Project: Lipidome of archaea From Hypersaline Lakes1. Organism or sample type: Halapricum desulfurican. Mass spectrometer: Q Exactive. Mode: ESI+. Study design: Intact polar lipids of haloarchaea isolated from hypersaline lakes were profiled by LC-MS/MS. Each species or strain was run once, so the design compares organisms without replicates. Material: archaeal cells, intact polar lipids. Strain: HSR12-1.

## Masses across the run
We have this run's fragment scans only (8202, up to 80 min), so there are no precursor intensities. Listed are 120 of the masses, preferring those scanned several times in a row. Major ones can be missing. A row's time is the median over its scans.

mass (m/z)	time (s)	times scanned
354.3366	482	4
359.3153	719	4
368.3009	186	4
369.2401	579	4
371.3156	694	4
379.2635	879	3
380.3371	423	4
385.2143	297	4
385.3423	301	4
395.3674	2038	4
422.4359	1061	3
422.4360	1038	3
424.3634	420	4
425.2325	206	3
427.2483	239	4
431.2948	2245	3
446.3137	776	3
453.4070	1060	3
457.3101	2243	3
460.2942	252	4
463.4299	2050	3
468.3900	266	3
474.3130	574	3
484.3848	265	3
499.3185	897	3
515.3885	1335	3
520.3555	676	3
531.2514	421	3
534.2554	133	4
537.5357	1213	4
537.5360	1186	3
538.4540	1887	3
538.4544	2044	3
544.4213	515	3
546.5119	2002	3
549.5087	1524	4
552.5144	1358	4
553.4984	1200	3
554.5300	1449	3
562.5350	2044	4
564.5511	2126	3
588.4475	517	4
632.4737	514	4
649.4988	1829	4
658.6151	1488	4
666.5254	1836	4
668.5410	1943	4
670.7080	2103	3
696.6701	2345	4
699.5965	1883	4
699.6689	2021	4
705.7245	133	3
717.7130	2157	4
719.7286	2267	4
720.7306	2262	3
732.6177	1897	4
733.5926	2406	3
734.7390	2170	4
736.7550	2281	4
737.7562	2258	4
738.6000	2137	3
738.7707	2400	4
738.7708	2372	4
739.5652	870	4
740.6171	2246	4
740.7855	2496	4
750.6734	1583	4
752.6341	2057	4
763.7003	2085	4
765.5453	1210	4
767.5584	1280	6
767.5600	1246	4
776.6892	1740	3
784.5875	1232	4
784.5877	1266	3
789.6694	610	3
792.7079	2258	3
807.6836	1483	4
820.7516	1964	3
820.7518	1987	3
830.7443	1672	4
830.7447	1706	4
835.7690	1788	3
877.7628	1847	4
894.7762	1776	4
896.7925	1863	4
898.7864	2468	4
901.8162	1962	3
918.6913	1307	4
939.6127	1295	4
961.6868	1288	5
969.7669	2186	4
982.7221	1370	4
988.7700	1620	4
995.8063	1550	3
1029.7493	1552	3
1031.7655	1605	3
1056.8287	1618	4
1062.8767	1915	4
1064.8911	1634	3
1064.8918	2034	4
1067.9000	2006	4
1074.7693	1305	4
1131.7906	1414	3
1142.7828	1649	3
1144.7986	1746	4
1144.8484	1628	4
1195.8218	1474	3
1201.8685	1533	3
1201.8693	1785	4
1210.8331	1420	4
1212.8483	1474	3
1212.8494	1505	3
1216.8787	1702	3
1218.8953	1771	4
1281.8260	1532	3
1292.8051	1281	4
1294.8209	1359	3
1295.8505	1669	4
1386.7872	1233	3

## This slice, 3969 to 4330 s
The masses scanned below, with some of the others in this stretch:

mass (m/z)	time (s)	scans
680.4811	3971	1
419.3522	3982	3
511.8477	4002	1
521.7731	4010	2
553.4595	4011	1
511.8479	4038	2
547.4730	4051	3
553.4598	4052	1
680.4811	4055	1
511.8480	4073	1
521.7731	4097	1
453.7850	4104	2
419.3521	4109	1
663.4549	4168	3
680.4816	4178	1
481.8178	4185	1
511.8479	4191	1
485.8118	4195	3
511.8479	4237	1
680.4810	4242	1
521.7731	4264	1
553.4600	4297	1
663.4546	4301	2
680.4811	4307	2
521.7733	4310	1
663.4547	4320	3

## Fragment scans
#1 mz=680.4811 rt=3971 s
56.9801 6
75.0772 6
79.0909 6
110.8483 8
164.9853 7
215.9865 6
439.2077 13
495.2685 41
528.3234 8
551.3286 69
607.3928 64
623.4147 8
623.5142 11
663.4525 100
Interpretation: Composition C42H67NO4P+; not identified further. This ion alone may not settle the call.

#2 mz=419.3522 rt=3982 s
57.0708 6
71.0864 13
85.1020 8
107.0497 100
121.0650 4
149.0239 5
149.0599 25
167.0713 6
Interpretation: Ion C27H47O3+, likely [M+H]+ of C27H46O3; structure open. (p = 0.98). Class: Fatty Acyls.
Structure candidates for C27H46O3 [M+H]+, most likely first: 0.29 octadecyl 3-(4-hydroxyphenyl)propanoate, CCCCCCCCCCCCCCCCCCOC(=O)CCc1ccc(O)cc1 | 0.71 none of these
Annotated peaks: m/z 57.0708 C4H9+ | m/z 71.0864 C5H11+ | m/z 85.1020 C6H13+ | m/z 107.0497 C7H7O+ | m/z 149.0599 C9H9O2+ | m/z 167.0713 C9H11O3+

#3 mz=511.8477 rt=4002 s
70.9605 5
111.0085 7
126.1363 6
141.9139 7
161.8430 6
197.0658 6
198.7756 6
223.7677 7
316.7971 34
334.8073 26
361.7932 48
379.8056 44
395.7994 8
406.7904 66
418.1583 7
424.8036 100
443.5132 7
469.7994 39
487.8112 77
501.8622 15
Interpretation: Reads as inorganic or metal-containing ion. (p = 0.80)

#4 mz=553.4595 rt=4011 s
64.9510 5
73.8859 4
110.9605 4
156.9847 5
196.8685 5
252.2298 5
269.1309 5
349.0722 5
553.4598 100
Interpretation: Composition C35H62NaO3+; not identified further. This ion alone may not settle the call.

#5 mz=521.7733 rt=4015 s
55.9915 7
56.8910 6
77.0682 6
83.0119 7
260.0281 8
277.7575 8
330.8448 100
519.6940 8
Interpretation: Reads as inorganic or metal-containing ion. (p = 0.65)

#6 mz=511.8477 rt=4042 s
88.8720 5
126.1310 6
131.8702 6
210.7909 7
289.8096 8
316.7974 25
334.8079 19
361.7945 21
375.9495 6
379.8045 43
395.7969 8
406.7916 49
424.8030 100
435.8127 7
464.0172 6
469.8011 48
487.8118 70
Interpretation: Reads as inorganic or metal-containing ion. (p = 0.80)

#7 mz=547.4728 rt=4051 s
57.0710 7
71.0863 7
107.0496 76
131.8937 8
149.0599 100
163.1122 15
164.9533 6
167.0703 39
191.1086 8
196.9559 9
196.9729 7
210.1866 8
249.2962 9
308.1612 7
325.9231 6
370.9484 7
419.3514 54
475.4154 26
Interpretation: Ion formula probably C35H63O4+. This spectrum alone may not be enough to confirm it. (p = 0.79).
Annotated peaks: m/z 57.0710 C4H9+ | m/z 71.0863 C5H11+ | m/z 107.0496 C7H7O+ | m/z 149.0599 C9H9O2+ | m/z 163.1122 C11H15O+ | m/z 167.0703 C9H11O3+ | m/z 475.4154 C31H55O3+ loss of C4H8O

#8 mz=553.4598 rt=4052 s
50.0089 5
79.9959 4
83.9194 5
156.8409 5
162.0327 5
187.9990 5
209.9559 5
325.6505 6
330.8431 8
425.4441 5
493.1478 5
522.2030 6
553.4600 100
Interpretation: Composition C35H62NaO3+; not identified further. This ion alone may not settle the call.

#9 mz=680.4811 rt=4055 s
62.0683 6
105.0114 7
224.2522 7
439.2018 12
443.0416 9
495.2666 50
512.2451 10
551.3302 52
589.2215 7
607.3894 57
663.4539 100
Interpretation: Composition C42H67NO4P+; not identified further. This ion alone may not settle the call.

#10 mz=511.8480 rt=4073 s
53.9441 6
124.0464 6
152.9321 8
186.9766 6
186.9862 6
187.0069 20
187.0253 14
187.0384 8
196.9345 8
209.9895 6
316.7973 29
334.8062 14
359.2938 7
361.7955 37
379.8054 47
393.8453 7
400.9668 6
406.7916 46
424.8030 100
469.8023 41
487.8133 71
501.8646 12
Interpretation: Reads as inorganic or metal-containing ion. (p = 0.80)

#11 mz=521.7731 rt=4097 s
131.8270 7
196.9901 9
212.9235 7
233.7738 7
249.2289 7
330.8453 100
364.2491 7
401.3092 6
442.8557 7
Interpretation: Reads as inorganic or metal-containing ion. (p = 0.65)

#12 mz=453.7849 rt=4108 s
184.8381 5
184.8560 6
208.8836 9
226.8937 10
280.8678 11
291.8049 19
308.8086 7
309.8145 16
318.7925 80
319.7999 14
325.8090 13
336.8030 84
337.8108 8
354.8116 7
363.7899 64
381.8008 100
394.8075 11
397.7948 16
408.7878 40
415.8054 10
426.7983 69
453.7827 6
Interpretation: Reads as inorganic or metal-containing ion. (p = 0.80)

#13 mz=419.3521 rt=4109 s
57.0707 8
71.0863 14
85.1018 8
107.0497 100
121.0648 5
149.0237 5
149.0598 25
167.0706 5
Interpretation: Ion C27H47O3+, likely [M+H]+ of C27H46O3; structure open. (p = 0.98). Class: Fatty Acyls.
Structure candidates for C27H46O3 [M+H]+, most likely first: 0.29 octadecyl 3-(4-hydroxyphenyl)propanoate, CCCCCCCCCCCCCCCCCCOC(=O)CCc1ccc(O)cc1 | 0.71 none of these
Annotated peaks: m/z 57.0707 C4H9+ | m/z 71.0863 C5H11+ | m/z 85.1018 C6H13+ | m/z 107.0497 C7H7O+ | m/z 121.0648 C8H9O+ | m/z 149.0598 C9H9O2+ | m/z 167.0706 C9H11O3+

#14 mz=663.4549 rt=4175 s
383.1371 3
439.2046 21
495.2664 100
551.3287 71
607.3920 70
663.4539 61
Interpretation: Composition C42H64O4P+; not identified further.

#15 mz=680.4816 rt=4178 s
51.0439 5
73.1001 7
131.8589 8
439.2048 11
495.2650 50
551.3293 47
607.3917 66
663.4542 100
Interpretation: Composition C42H67NO4P+; not identified further.

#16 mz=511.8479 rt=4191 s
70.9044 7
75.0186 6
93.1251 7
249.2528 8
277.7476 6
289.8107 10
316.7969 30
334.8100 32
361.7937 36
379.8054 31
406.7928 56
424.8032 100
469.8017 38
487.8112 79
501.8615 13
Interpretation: Reads as inorganic or metal-containing ion. (p = 0.80)

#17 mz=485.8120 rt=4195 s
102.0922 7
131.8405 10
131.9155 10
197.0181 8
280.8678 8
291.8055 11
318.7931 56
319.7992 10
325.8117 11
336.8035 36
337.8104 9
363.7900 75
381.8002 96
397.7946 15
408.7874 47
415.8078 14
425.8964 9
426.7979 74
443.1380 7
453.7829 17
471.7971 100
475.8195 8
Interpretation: Reads as inorganic or metal-containing ion. (p = 0.80)

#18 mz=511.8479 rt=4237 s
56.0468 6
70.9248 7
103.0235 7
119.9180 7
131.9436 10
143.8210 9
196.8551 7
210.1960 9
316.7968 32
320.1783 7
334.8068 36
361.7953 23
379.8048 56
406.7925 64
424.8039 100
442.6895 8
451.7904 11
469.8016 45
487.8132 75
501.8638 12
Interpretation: Reads as inorganic or metal-containing ion. (p = 0.80)

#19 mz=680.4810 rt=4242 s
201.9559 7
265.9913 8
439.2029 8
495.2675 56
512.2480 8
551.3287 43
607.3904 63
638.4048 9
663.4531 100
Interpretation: Composition C42H67NO4P+; not identified further. This ion alone may not settle the call.

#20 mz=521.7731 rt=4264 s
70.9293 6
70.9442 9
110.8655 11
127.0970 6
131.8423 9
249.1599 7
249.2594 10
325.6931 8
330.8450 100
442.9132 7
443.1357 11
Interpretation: Reads as inorganic or metal-containing ion. (p = 0.65)

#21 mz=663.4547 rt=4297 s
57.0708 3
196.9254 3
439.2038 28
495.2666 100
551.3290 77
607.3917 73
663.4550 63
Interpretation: Likely Tris(2,4-di-tert-butylphenyl)phosphate, CC(C)(C)c1ccc(OP(=O)(Oc2ccc(C(C)(C)C)cc2C(C)(C)C)Oc2ccc(C(C)(C)C)cc2C(C)(C)C)c(C(C)(C)C)c1 (C42H63O4P, [M+H]+).

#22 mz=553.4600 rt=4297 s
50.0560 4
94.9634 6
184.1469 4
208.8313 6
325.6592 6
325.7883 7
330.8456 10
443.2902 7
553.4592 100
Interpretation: Composition C35H62NaO3+; not identified further. This ion alone may not settle the call.

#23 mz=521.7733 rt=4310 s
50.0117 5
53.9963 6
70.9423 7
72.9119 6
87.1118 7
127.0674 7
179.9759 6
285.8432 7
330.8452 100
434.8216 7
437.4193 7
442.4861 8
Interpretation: Reads as inorganic or metal-containing ion. (p = 0.65)

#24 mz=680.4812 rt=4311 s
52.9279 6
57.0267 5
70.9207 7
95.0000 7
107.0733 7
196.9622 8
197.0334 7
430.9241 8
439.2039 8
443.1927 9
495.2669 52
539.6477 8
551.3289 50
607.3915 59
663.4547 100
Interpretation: Composition C42H67NO4P+; not identified further.

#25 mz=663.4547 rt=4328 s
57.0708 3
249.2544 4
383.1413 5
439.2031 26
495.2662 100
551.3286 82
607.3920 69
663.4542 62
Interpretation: Likely Tris(2,4-di-tert-butylphenyl)phosphate, CC(C)(C)c1ccc(OP(=O)(Oc2ccc(C(C)(C)C)cc2C(C)(C)C)Oc2ccc(C(C)(C)C)cc2C(C)(C)C)c(C(C)(C)C)c1 (C42H63O4P, [M+H]+).

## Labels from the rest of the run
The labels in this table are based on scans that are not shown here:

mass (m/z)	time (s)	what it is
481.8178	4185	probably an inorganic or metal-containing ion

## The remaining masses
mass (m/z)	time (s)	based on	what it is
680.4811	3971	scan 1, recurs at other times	probably C42H67NO4P+ (perhaps background, or a peak's tail)
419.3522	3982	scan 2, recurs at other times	probably C27H46O3 [M+H]+ (perhaps background, or a peak's tail)
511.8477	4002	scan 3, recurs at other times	probably an inorganic or metal-containing ion (perhaps background, or a peak's tail)
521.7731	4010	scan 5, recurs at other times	probably an inorganic or metal-containing ion (perhaps background, or a peak's tail)
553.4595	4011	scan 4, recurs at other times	probably C35H62NaO3+ (perhaps background, or a peak's tail)
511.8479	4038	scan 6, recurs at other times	probably an inorganic or metal-containing ion (perhaps background, or a peak's tail)
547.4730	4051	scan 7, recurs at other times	tentatively C35H63O4+ (perhaps background, or a peak's tail)
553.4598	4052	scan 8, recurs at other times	probably C35H62NaO3+ (perhaps background, or a peak's tail)
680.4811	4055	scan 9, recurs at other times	probably C42H67NO4P+ (perhaps background, or a peak's tail)
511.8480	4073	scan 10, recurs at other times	probably an inorganic or metal-containing ion (perhaps background, or a peak's tail)
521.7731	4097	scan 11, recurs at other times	probably an inorganic or metal-containing ion (perhaps background, or a peak's tail)
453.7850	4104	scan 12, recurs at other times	probably an inorganic or metal-containing ion (perhaps background, or a peak's tail)
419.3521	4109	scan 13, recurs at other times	probably C27H46O3 [M+H]+ (perhaps background, or a peak's tail)
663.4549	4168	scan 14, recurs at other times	probably C42H64O4P+ (perhaps background, or a peak's tail)
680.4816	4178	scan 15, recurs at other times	probably C42H67NO4P+ (perhaps background, or a peak's tail)
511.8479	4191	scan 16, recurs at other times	probably an inorganic or metal-containing ion (perhaps background, or a peak's tail)
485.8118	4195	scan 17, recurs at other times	probably an inorganic or metal-containing ion (perhaps background, or a peak's tail)
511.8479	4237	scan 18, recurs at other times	probably an inorganic or metal-containing ion (perhaps background, or a peak's tail)
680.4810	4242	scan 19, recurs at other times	probably C42H67NO4P+ (perhaps background, or a peak's tail)
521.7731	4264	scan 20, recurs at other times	probably an inorganic or metal-containing ion (perhaps background, or a peak's tail)
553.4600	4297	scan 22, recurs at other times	probably C35H62NaO3+ (perhaps background, or a peak's tail)
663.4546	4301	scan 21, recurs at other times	likely Tris(2,4-di-tert-butylphenyl)phosphate, C42H63O4P [M+H]+, usually a lab contaminant (perhaps background, or a peak's tail)
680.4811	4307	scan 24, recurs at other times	probably C42H67NO4P+ (perhaps background, or a peak's tail)
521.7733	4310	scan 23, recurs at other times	probably an inorganic or metal-containing ion (perhaps background, or a peak's tail)
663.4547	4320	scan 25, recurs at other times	likely Tris(2,4-di-tert-butylphenyl)phosphate, C42H63O4P [M+H]+, usually a lab contaminant (perhaps background, or a peak's tail)